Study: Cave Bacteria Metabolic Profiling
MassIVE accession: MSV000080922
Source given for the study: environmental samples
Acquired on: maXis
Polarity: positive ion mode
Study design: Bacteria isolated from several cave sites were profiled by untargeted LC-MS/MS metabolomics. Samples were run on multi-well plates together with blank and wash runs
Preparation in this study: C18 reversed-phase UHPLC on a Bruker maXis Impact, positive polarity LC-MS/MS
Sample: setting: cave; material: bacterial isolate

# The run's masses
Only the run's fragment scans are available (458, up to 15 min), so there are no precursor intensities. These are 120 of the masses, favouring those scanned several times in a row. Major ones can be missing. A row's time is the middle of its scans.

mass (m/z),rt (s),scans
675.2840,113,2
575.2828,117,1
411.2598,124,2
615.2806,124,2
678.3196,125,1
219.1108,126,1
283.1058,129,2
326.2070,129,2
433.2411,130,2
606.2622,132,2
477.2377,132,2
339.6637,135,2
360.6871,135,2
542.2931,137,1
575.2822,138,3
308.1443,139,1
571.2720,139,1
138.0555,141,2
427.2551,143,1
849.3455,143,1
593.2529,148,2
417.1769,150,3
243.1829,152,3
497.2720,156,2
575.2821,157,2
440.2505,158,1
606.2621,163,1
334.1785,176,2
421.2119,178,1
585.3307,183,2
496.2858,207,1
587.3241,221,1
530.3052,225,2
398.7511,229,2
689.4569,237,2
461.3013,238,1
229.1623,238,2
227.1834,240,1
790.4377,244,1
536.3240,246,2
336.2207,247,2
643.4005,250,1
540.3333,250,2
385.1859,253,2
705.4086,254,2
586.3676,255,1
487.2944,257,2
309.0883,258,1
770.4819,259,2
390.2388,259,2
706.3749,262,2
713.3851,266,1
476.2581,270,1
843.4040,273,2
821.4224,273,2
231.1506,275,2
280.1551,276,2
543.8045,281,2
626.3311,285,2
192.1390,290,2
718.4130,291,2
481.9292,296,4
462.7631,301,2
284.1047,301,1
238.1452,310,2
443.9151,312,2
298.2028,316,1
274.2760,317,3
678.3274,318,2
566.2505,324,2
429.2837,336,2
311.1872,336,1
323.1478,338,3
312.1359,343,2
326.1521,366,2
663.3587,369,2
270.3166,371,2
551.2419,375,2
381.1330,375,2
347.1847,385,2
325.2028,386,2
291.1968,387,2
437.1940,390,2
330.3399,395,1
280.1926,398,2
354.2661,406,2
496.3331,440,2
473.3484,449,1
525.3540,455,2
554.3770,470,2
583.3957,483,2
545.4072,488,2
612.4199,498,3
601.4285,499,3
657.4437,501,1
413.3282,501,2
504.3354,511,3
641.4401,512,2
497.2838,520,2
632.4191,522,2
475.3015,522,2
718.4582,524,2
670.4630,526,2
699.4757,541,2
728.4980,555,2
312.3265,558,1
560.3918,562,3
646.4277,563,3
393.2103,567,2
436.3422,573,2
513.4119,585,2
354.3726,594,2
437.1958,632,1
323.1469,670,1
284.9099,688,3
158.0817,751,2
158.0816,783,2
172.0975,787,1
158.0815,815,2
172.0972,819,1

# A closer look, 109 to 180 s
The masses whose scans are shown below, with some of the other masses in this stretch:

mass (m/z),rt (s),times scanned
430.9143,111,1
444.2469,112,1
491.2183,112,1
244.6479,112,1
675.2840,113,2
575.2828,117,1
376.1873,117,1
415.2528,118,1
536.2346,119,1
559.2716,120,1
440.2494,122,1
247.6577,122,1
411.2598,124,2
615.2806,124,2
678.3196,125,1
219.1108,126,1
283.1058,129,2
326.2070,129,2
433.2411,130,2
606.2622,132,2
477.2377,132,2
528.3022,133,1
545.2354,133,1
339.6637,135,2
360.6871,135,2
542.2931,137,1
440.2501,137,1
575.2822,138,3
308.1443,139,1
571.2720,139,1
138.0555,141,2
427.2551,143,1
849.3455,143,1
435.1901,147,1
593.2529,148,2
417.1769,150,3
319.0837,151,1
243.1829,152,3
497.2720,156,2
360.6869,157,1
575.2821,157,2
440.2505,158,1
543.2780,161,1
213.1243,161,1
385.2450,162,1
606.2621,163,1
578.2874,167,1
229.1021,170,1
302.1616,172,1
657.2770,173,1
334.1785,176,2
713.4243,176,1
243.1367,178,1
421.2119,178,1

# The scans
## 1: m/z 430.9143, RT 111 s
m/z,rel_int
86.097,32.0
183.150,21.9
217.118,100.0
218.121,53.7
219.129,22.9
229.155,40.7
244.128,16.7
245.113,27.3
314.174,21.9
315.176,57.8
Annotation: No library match. No formula scored well. By mass alone: 86.097 C5H12N+.

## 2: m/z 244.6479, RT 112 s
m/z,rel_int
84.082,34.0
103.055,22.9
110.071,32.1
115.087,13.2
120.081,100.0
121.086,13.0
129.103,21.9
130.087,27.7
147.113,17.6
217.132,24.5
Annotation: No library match. No formula scored well.

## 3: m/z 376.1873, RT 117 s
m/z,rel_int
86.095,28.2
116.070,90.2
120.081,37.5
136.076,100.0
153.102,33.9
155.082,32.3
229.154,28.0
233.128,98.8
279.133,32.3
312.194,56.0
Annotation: Tentatively Pro-Tyr-Pro, O=C(NC(Cc1ccc(O)cc1)C(=O)N1CCCC1C(=O)O)C1CCCN1 or a related isomer (C19H25N3O5, [M+H]+). A better scan would help confirm this.
Assigned peaks:
  279.133 C14H19N2O4+ (loss of C5H7NO)
  233.128 C13H17N2O2+ (loss of C6H9NO3)
  229.154 C11H21N2O3+ (loss of C8H5NO2)
  155.082 C7H11N2O2+
  153.102 C8H13N2O+
  136.076 C8H10NO+
  120.081 C8H10N+
  116.070 C5H10NO2+
  86.095 C5H12N+

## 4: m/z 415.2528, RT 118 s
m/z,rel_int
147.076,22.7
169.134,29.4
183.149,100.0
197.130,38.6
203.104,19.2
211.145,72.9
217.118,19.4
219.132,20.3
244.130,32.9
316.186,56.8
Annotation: Ion C19H35N4O6+, likely [M+H]+ of C19H34N4O6; structure open. Class: Polypeptides.
Assigned peaks:
  316.186 C14H26N3O5+ (loss of C5H9NO)
  244.130 C10H18N3O4+ (loss of C9H17NO2)
  219.132 C9H19N2O4+ (loss of C10H16N2O2)
  217.118 C9H17N2O4+ (loss of C10H18N2O2)
  211.145 C11H19N2O2+
  203.104 C8H15N2O4+
  197.130 C10H17N2O2+
  183.149 C10H19N2O+
  169.134 C9H17N2O+
  147.076 C5H11N2O3+

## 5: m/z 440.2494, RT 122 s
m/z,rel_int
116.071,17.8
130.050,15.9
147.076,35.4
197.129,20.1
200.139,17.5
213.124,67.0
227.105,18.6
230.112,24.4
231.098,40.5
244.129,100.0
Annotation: Ion C20H34N5O6+, likely [M+H]+ of C20H33N5O6; structure open. A better scan would help confirm this.
Assigned peaks:
  244.129 C10H18N3O4+ (loss of C10H16N2O2)
  231.098 C9H15N2O5+
  213.124 C10H17N2O3+
  200.139 C9H18N3O2+
  197.129 C10H17N2O2+
  147.076 C5H11N2O3+
  130.050 C5H8NO3+
  116.071 C5H10NO2+

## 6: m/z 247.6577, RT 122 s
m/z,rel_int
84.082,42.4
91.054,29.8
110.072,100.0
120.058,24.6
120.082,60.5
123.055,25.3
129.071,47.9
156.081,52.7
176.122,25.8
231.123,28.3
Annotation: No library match. No formula scored well.

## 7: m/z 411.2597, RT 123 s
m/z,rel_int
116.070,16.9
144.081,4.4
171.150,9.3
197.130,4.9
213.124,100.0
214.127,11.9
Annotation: Likely CC(C)C(N)C(=O)NC(C(=O)N1CCCC1C(=O)N1CCCC1C(=O)O)C(C)C or a close isomer (C20H34N4O5, [M+H]+).
Assigned peaks:
  213.124 C10H17N2O3+ (loss of C10H18N2O2)
  197.130 C10H17N2O2+
  171.150 C9H19N2O+
  144.081 C10H10N+
  116.070 C5H10NO2+

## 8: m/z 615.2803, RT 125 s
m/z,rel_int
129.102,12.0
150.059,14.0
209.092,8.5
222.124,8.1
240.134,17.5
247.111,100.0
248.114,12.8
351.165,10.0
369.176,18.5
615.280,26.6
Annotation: Ion C26H43N6O9S+, likely [M+H]+ of C26H42N6O9S; structure open. Class: Polypeptides.
Assigned peaks:
  615.280 C26H43N6O9S+ precursor
  240.134 C11H18N3O3+
  222.124 C11H16N3O2+
  209.092 C10H13N2O3+
  150.059 C5H12NO2S+
  129.102 C6H13N2O+
Ranked candidates for C26H42N6O9S [M+H]+:
  CSCCC(NC(=O)C1CCCN1C(=O)C(CCC(=O)O)NC(=O)C(CCCCN)NC(=O)C1CCC(=O)N1)C(=O)O (in silico), p=21%
  other, p=79%

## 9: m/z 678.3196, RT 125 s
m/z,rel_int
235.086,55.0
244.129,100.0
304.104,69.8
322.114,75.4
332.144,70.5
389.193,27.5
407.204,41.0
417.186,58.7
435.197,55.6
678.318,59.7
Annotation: Tentative composition C29H44N9O10+.

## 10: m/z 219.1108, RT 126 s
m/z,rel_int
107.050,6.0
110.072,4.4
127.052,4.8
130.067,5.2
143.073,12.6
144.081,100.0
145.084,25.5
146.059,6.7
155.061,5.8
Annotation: Ion C12H15N2O2+, likely [M+H]+ of C12H14N2O2; structure open. A better scan would help confirm this.
Assigned peaks:
  155.061 C10H7N2+
  146.059 C9H8NO+ (loss of C3H7NO)
  144.081 C10H10N+ (loss of C2H5NO2)
  130.067 C9H8N+ (loss of C3H7NO2)
  107.050 C7H7O+ (loss of C5H8N2O)

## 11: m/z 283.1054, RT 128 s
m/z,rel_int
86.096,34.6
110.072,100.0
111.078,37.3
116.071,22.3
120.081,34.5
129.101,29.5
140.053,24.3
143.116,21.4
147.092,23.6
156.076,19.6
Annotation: Likely cyclo(tyrosyl-prolyl), O=C1NC(Cc2ccc(O)cc2)C(=O)N2CCCC12 or a close isomer (C14H16N2O3, [M+Na]+). Class: Carboxylic acids and derivatives. Another ion of the same compound would help confirm this.
Assigned peaks:
  147.092 C9H11N2+ (loss of C5H5NaO3)
  129.101 C6H13N2O+ (loss of C8H3NaO2)
  120.081 C8H10N+ (loss of C6H6NNaO3)
  116.071 C5H10NO2+ (loss of C9H6NNaO)
  86.096 C5H12N+ (loss of C9H4NNaO3)

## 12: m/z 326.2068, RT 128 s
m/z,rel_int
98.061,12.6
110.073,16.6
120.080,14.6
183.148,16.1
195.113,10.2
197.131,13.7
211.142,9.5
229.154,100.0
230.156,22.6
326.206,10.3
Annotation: Ion C16H28N3O4+, likely [M+H]+ of C16H27N3O4; structure open. A better scan would help confirm this.
Assigned peaks:
  229.154 C11H21N2O3+ (loss of C5H7NO)
  211.142 C11H19N2O2+ (loss of C5H9NO2)
  197.131 C15H17+
  195.113 C10H15N2O2+ (loss of C6H13NO2)
  183.148 C10H19N2O+ (loss of C6H9NO3)
  120.080 C8H10N+
  98.061 C5H8NO+
Ranked candidates for C16H27N3O4 [M+H]+:
  Pro-Pro-Ile, CCC(C)C(NC(=O)C1CCCN1C(=O)C1CCCN1)C(=O)O, p=13%
  CC(C)C(NC(=O)C1CCN(C(=O)C2CCCN2)CC1)C(=O)O, p=5%
  other, p=82%

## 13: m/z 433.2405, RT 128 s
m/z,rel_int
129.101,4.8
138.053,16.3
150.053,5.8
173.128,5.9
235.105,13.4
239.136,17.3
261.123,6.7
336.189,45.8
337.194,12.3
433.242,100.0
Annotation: Tentatively CC(C)C(N)C(=O)NC(C(=O)N1CCCC1C(=O)N1CCCC1C(=O)O)C(C)C or a related isomer (C20H34N4O5, [M+Na]+). Class: Polypeptides.
Assigned peaks:
  433.242 C20H34N4NaO5+ precursor
  173.128 C8H17N2O2+
  138.053 C5H9NNaO2+
  129.101 C6H13N2O+
Ranked candidates for C20H34N4O5 [M+Na]+:
  CC(C)C(N)C(=O)NC(C(=O)N1CCCC1C(=O)N1CCCC1C(=O)O)C(C)C, p=42%
  other, p=58%

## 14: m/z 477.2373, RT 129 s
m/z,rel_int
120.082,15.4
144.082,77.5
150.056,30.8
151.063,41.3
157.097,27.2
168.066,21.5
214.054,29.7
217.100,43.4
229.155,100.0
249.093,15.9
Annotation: Ion C20H37N4O7S+, likely [M+H]+ of C20H36N4O7S; structure open. Class: Polypeptides. A better scan would help confirm this.
Assigned peaks:
  229.155 C11H21N2O3+
  214.054 C9H12NO3S+
  168.066 C8H10NO3+
  157.097 C7H13N2O2+
  150.056 C8H8NO2+
  144.082 C10H10N+
  120.082 C8H10N+
Ranked candidates for C20H36N4O7S [M+H]+:
  CCC(C)C(NC(=O)C1CCCN1C(=O)C(CCS(C)=O)NC(=O)C(N)C(C)O)C(=O)O (in silico), p=7%
  CC(C)CC(NC(=O)C1CCCN1C(=O)C(CCS(C)=O)NC(=O)C(N)C(C)O)C(=O)O (in silico), p=3%
  other, p=90%

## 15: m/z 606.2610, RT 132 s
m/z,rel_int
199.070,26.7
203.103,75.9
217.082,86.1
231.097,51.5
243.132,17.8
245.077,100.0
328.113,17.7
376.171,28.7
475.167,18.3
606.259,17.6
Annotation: Ion C24H40N5O13+, likely [M+H]+ of C24H39N5O13; structure open.
Assigned peaks:
  606.259 C24H40N5O13+ precursor
  245.077 C9H13N2O6+
  231.097 C9H15N2O5+
  217.082 C8H13N2O5+
  203.103 C8H15N2O4+

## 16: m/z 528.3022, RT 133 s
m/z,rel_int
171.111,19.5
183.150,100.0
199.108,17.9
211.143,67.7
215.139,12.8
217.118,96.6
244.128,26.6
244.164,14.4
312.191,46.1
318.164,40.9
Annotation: Ion C24H42N5O8+, likely [M+H]+ of C24H41N5O8; structure open. Class: Polypeptides.
Assigned peaks:
  244.164 C11H22N3O3+
  217.118 C9H17N2O4+
  215.139 C10H19N2O3+
  211.143 C11H19N2O2+
  199.108 C9H15N2O3+
  183.150 C10H19N2O+
Ranked candidates for C24H41N5O8 [M+H]+:
  CC(C)CC(NC(=O)C1CCCN1)C(=O)NC(C(=O)N1CCCC1C(=O)NC(C(=O)O)C(C)O)C(C)O (in silico), p=13%
  CCC(C)C(NC(=O)C1CCCN1)C(=O)NC(C(=O)N1CCCC1C(=O)NC(C(=O)O)C(C)O)C(C)O (in silico), p=5%
  other, p=82%

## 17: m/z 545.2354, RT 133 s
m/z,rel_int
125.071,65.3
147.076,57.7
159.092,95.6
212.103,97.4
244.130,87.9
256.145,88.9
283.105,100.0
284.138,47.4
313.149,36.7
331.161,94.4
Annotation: Ion C25H33N6O8+, likely [M+H]+ of C25H32N6O8; structure open. Class: Polypeptides.
Assigned peaks:
  256.145 C15H18N3O+
  244.130 C10H18N3O4+
  212.103 C9H14N3O3+
  159.092 C10H11N2+
  147.076 C5H11N2O3+
  125.071 C6H9N2O+

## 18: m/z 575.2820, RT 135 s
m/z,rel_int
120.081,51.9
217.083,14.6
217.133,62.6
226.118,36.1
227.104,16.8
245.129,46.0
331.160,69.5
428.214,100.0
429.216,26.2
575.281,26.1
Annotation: Likely NC(=O)CCC(NC(=O)C1CCCN1C(=O)C1CCCN1C(=O)C(N)Cc1ccccc1)C(=O)NC(CO)C(=O)O or a close isomer (C27H38N6O8, [M+H]+). Class: Polypeptides.
Assigned peaks:
  575.281 C27H39N6O8+ precursor
  245.129 C14H17N2O2+
  226.118 C10H16N3O3+
  217.133 C13H17N2O+
  120.081 C8H10N+

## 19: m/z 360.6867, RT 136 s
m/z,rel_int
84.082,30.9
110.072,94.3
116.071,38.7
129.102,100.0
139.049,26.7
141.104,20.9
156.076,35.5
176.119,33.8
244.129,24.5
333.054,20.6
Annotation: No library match. No formula scored well. By mass alone: 141.104 C7H13N2O+, 116.071 C5H10NO2+, 84.082 C5H10N+.

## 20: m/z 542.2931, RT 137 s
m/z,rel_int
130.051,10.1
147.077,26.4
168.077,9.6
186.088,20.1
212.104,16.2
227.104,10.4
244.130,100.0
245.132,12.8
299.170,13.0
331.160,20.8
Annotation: Ion C23H40N7O8+, likely [M+H]+ of C23H39N7O8; structure open. Class: Polypeptides.
Assigned peaks:
  212.104 C9H14N3O3+
  186.088 C7H12N3O3+
  168.077 C7H10N3O2+
  147.077 C5H11N2O3+
  130.051 C5H8NO3+

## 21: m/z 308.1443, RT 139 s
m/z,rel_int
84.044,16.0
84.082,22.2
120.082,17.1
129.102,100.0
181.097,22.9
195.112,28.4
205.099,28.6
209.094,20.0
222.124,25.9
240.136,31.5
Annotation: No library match. Ranked ion formulas (unconfirmed): C11H22N3O7+ 0.18. By mass alone: 84.082 C5H10N+.

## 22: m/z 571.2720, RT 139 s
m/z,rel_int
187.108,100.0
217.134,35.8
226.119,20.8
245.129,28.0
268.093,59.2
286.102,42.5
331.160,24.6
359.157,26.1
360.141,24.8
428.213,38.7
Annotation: Ion C24H39N6O10+, likely [M+H]+ of C24H38N6O10; structure open. A better scan would help confirm this.
Assigned peaks:
  428.213 C18H30N5O7+ (loss of C6H9NO3)
  268.093 C11H14N3O5+
  245.129 C14H17N2O2+
  226.119 C10H16N3O3+
  217.134 C13H17N2O+
  187.108 C8H15N2O3+

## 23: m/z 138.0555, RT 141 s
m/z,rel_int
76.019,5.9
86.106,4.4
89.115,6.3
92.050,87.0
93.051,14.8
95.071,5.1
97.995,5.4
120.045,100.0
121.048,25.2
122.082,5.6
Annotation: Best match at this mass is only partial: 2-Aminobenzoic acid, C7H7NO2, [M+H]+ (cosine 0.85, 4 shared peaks). Ranked ion formulas (unconfirmed): C7H8NO2+ 0.93. Top candidate: [M+H]+ of C7H7NO2. Under C7H8NO2+: peaks explained: 120.045 C7H6NO+, 92.050 C6H6N+. Mass differences fit H2O to 120.045, CH2O2 to 92.050.

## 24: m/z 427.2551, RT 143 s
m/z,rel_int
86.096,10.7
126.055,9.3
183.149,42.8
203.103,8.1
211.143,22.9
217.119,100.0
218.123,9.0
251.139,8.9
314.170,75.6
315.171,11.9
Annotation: Ion C20H35N4O6+, likely [M+H]+ of C20H34N4O6; structure open. Class: Polypeptides.
Assigned peaks:
  314.170 C14H24N3O5+ (loss of C6H11NO)
  251.139 C13H19N2O3+ (loss of C7H16N2O3)
  217.119 C9H17N2O4+
  211.143 C11H19N2O2+
  203.103 C8H15N2O4+
  183.149 C10H19N2O+
  126.055 C6H8NO2+
  86.096 C5H12N+
Ranked candidates for C20H34N4O6 [M+H]+:
  CC(C)CC(N)C(=O)N1CCCC1C(=O)N1CCCC1C(=O)NC(C(=O)O)C(C)O (in silico), p=12%
  CCC(C)C(N)C(=O)N1CCCC1C(=O)N1CCCC1C(=O)NC(C(=O)O)C(C)O (in silico), p=8%
  other, p=80%

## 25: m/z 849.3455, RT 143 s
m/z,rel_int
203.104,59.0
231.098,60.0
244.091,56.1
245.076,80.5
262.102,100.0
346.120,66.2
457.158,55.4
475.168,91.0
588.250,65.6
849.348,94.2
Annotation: Tentative composition C33H53N8O18+.

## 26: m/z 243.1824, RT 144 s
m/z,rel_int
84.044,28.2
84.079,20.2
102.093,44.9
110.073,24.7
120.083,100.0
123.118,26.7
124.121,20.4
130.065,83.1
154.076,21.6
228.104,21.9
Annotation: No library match. No formula scored well. By mass alone: 123.118 C9H15+.

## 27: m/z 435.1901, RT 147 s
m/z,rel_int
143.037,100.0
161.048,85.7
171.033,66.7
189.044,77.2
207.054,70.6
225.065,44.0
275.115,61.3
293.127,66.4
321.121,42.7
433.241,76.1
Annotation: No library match. No formula scored well.

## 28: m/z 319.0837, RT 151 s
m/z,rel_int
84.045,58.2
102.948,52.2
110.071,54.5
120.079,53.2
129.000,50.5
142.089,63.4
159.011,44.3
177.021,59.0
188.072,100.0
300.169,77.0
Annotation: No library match. No formula scored well.

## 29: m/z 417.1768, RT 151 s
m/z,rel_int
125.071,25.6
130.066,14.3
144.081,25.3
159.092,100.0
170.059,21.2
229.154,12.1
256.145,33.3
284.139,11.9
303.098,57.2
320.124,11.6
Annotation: Likely O=C(O)CC(NC(=O)C(Cc1c[nH]c2ccccc12)NC(=O)C1CCCN1)C(=O)O or a close isomer (C20H24N4O6, [M+H]+).
Assigned peaks:
  320.124 C15H18N3O5+ (loss of C5H7NO)
  303.098 C15H15N2O5+ (loss of C5H10N2O)
  284.139 C16H18N3O2+ (loss of C4H7NO4)
  256.145 C15H18N3O+ (loss of C5H7NO5)
  170.059 C11H8NO+
  159.092 C10H11N2+
  144.081 C10H10N+
  130.066 C9H8N+
  125.071 C6H9N2O+

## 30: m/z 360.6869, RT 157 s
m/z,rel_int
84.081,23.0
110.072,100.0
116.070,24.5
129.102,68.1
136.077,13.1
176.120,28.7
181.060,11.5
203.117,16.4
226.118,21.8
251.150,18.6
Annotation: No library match. No formula scored well. By mass alone: 116.070 C5H10NO2+, 84.081 C5H10N+.

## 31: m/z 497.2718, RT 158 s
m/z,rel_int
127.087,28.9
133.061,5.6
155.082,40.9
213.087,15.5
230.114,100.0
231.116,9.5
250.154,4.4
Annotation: Tentatively CCC(C)C(NC(=O)C1CCCN1C(=O)CN)C(=O)N1CCCC1C(=O)NC(CC(N)=O)C(=O)O or a related isomer (C22H36N6O7, [M+H]+).
Assigned peaks:
  250.154 C13H20N3O2+
  230.114 C9H16N3O4+
  155.082 C7H11N2O2+
  133.061 C4H9N2O3+
  127.087 C6H11N2O+

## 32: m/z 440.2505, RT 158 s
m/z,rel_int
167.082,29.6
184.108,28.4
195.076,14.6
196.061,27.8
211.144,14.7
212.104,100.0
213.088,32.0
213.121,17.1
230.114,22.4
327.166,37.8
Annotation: Ion C20H34N5O6+, likely [M+H]+ of C20H33N5O6; structure open.
Assigned peaks:
  327.166 C14H23N4O5+ (loss of C6H11NO)
  230.114 C9H16N3O4+
  213.088 C9H13N2O4+
  212.104 C9H14N3O3+
  211.144 C11H19N2O2+
  195.076 C9H11N2O3+
  184.108 C8H14N3O2+
  167.082 C8H11N2O2+
Ranked candidates for C20H33N5O6 [M+H]+:
  CCC(C)C(N)C(=O)N1CCCC1C(=O)NC(CC(N)=O)C(=O)N1CCCC1C(=O)O (in silico), p=7%
  CC(C)CC(N)C(=O)N1CCCC1C(=O)NC(CC(N)=O)C(=O)N1CCCC1C(=O)O (in silico), p=5%
  other, p=88%

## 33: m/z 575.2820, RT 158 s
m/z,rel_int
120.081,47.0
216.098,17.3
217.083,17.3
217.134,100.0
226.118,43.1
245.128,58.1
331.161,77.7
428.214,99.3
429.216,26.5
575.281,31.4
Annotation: Likely NC(=O)CCC(NC(=O)C1CCCN1C(=O)C1CCCN1C(=O)C(N)Cc1ccccc1)C(=O)NC(CO)C(=O)O or a close isomer (C27H38N6O8, [M+H]+). Class: Polypeptides.
Assigned peaks:
  575.281 C27H39N6O8+ precursor
  245.128 C14H17N2O2+
  226.118 C10H16N3O3+
  217.134 C13H17N2O+
  216.098 C8H14N3O4+
  120.081 C8H10N+

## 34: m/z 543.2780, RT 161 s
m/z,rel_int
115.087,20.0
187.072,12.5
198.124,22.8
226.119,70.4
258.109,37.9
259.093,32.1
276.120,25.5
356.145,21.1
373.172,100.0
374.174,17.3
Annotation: Ion C23H39N6O9+, likely [M+H]+ of C23H38N6O9; structure open.
Assigned peaks:
  276.120 C10H18N3O6+
  258.109 C10H16N3O5+
  226.119 C10H16N3O3+
  198.124 C9H16N3O2+
  115.087 C5H11N2O+

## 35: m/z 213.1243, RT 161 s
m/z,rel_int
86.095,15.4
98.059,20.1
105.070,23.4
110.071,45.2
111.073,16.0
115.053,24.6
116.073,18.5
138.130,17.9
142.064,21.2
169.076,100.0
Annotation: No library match. No formula scored well. By mass alone: 86.095 C5H12N+.

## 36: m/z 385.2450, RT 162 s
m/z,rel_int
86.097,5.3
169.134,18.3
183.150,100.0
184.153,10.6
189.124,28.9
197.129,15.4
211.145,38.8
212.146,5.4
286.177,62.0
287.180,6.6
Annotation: Ion C18H33N4O5+, likely [M+H]+ of C18H32N4O5; structure open.
Assigned peaks:
  286.177 C13H24N3O4+ (loss of C5H9NO)
  211.145 C11H19N2O2+ (loss of C7H14N2O3)
  197.129 C10H17N2O2+ (loss of C8H16N2O3)
  189.124 C8H17N2O3+ (loss of C10H16N2O2)
  183.150 C10H19N2O+
  169.134 C9H17N2O+
  86.097 C5H12N+
Ranked candidates for C18H32N4O5 [M+H]+:
  CC(C)CC(NC(=O)C1CCCN1C(=O)C(N)C(C)C)C(=O)NCC(=O)O (in silico), p=17%
  CCC(C)C(NC(=O)C1CCCN1C(=O)C(N)C(C)C)C(=O)NCC(=O)O (in silico), p=5%
  other, p=78%

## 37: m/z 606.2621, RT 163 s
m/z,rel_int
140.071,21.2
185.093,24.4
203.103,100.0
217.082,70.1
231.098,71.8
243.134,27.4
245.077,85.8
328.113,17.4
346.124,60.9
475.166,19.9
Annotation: Ion C24H40N5O13+, likely [M+H]+ of C24H39N5O13; structure open. Class: Carboxylic acids and derivatives.
Assigned peaks:
  475.166 C18H27N4O11+ (loss of C6H13NO2)
  245.077 C9H13N2O6+
  243.134 C11H19N2O4+
  231.098 C9H15N2O5+
  217.082 C8H13N2O5+
  203.103 C8H15N2O4+
  185.093 C8H13N2O3+
  140.071 C7H10NO2+
Ranked candidates for C24H39N5O13 [M+H]+:
  CCC(C)C(NC(=O)C(CCC(=O)O)NC(=O)C(CC(=O)O)NC(=O)C(CCC(=O)O)NC(=O)C(N)C(C)O)C(=O)O (in silico), p=6%
  CC(C)CC(NC(=O)C(CCC(=O)O)NC(=O)C(CC(=O)O)NC(=O)C(CCC(=O)O)NC(=O)C(N)C(C)O)C(=O)O (in silico), p=4%
  other, p=90%

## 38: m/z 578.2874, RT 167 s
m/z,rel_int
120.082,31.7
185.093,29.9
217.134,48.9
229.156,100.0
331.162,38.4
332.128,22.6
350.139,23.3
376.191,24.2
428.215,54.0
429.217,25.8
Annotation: Tentative composition C24H44N5O9S+.
Assigned peaks:
  350.139 C13H24N3O6S+
  332.128 C13H22N3O5S+
  229.156 C11H21N2O3+
  217.134 C13H17N2O+
  185.093 C8H13N2O3+
  120.082 C8H10N+

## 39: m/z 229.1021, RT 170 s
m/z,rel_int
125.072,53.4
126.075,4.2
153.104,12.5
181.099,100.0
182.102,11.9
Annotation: Tentatively cyclo(methionylpropyl), CSCCC1NC(=O)C2CCCN2C1=O or a related isomer (C10H16N2O2S, [M+H]+).
Assigned peaks:
  181.099 C9H13N2O2+ (loss of CH4S)
  153.104 C8H13N2O+ (loss of C2H4OS)
  125.072 C6H9N2O+ (loss of C4H8OS)

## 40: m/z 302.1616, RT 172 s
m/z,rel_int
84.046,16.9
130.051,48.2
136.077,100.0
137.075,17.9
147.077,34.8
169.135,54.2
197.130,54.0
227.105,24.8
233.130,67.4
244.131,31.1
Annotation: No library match. No formula scored well. By mass alone: 84.046 C4H6NO+.

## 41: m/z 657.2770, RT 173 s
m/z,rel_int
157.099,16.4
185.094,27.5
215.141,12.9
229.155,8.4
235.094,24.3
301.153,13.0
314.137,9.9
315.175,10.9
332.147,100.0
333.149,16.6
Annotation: Ion C27H41N6O13+, likely [M+H]+ of C27H40N6O13; structure open. A better scan would help confirm this.
Assigned peaks:
  229.155 C11H21N2O3+
  185.094 C8H13N2O3+
  157.099 C7H13N2O2+
Ranked candidates for C27H40N6O13 [M+H]+:
  CC(C)C(NC(=O)C(CC(=O)O)NC(=O)C1CCC(=O)N1)C(=O)N1CCCC1C(=O)NC(CO)C(=O)NC(CCC(=O)O)C(=O)O (in silico), p=10%
  other, p=90%

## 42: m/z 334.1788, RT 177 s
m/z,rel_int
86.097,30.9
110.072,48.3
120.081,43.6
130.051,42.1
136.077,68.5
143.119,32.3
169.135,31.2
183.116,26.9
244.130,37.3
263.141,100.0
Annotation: Ion C17H24N3O4+, likely [M+H]+ of C17H23N3O4; structure open. A better scan would help confirm this.
Assigned peaks:
  244.130 C10H18N3O4+ (loss of C7H6)
  183.116 C14H15+ (loss of C3H9N3O4)
  169.135 C9H17N2O+ (loss of C8H7NO3)
  143.119 C7H15N2O+ (loss of C10H9NO3)
  136.077 C8H10NO+ (loss of C9H14N2O3)
  130.051 C5H8NO3+
  120.081 C8H10N+
  110.072 C5H8N3+
  86.097 C5H12N+
Ranked candidates for C17H23N3O4 [M+H]+:
  Ala-Pro-Phe, CC(N)C(=O)N1CCCC1C(=O)NC(Cc1ccccc1)C(=O)O, p=32%
  other, p=68%

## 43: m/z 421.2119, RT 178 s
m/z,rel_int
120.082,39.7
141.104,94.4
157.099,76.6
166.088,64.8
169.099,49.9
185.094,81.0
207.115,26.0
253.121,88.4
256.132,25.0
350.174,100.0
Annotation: Ion C20H29N4O6+, likely [M+H]+ of C20H28N4O6; structure open.
Assigned peaks:
  169.099 C8H13N2O2+
  166.088 C9H12NO2+
  141.104 C7H13N2O+
  120.082 C8H10N+
Ranked candidates for C20H28N4O6 [M+H]+:
  CC(N)C(=O)N1CCCC1C(=O)NC(CO)C(=O)NC(Cc1ccccc1)C(=O)O (in silico), p=22%
  other, p=78%

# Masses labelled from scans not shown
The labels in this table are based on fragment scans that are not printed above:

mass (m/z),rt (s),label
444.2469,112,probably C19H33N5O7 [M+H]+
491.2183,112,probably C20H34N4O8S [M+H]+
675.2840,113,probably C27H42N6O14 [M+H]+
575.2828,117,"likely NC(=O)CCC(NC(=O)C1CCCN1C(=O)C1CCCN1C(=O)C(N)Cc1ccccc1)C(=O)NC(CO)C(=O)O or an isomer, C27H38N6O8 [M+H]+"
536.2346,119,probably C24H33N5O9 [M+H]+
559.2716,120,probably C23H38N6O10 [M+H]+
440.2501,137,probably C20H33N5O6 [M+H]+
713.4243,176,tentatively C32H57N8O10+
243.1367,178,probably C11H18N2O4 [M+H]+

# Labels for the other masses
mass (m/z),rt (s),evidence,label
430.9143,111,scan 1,unassigned
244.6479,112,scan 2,unassigned
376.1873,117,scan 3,"tentatively Pro-Tyr-Pro or an isomer, C19H25N3O5 [M+H]+"
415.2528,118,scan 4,probably C19H34N4O6 [M+H]+
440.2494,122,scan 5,probably C20H33N5O6 [M+H]+
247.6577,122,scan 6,unassigned
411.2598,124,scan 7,"likely CC(C)C(N)C(=O)NC(C(=O)N1CCCC1C(=O)N1CCCC1C(=O)O)C(C)C or an isomer, C20H34N4O5 [M+H]+"
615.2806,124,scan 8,probably C26H42N6O9S [M+H]+
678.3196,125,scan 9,tentatively C29H44N9O10+
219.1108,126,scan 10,probably C12H14N2O2 [M+H]+
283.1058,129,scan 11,"likely cyclo(tyrosyl-prolyl) or an isomer, C14H16N2O3 [M+Na]+"
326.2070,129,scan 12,probably C16H27N3O4 [M+H]+
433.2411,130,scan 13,"tentatively CC(C)C(N)C(=O)NC(C(=O)N1CCCC1C(=O)N1CCCC1C(=O)O)C(C)C or an isomer, C20H34N4O5 [M+Na]+"
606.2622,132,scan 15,probably C24H39N5O13 [M+H]+
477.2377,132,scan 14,probably C20H36N4O7S [M+H]+
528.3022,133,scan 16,probably C24H41N5O8 [M+H]+
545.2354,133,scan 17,probably C25H32N6O8 [M+H]+
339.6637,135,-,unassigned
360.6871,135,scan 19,unassigned
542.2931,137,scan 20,probably C23H39N7O8 [M+H]+
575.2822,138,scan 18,"likely NC(=O)CCC(NC(=O)C1CCCN1C(=O)C1CCCN1C(=O)C(N)Cc1ccccc1)C(=O)NC(CO)C(=O)O or an isomer, C27H38N6O8 [M+H]+"
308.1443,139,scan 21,unassigned
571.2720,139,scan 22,probably C24H38N6O10 [M+H]+
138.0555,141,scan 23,unassigned
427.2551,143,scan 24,probably C20H34N4O6 [M+H]+
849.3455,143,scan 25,tentatively C33H53N8O18+
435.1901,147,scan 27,unassigned
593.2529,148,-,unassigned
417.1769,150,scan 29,"likely O=C(O)CC(NC(=O)C(Cc1c[nH]c2ccccc12)NC(=O)C1CCCN1)C(=O)O or an isomer, C20H24N4O6 [M+H]+"
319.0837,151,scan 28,unassigned
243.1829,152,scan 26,unassigned
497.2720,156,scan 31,"tentatively CCC(C)C(NC(=O)C1CCCN1C(=O)CN)C(=O)N1CCCC1C(=O)NC(CC(N)=O)C(=O)O or an isomer, C22H36N6O7 [M+H]+"
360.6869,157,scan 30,unassigned
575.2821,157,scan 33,"likely NC(=O)CCC(NC(=O)C1CCCN1C(=O)C1CCCN1C(=O)C(N)Cc1ccccc1)C(=O)NC(CO)C(=O)O or an isomer, C27H38N6O8 [M+H]+"
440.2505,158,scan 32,probably C20H33N5O6 [M+H]+
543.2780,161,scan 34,probably C23H38N6O9 [M+H]+
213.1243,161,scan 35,unassigned
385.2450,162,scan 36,probably C18H32N4O5 [M+H]+
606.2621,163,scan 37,probably C24H39N5O13 [M+H]+
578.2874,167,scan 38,tentatively C24H44N5O9S+
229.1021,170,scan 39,"tentatively cyclo(methionylpropyl) or an isomer, C10H16N2O2S [M+H]+"
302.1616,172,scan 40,unassigned
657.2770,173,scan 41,probably C27H40N6O13 [M+H]+
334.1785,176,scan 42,probably C17H23N3O4 [M+H]+
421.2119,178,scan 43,probably C20H28N4O6 [M+H]+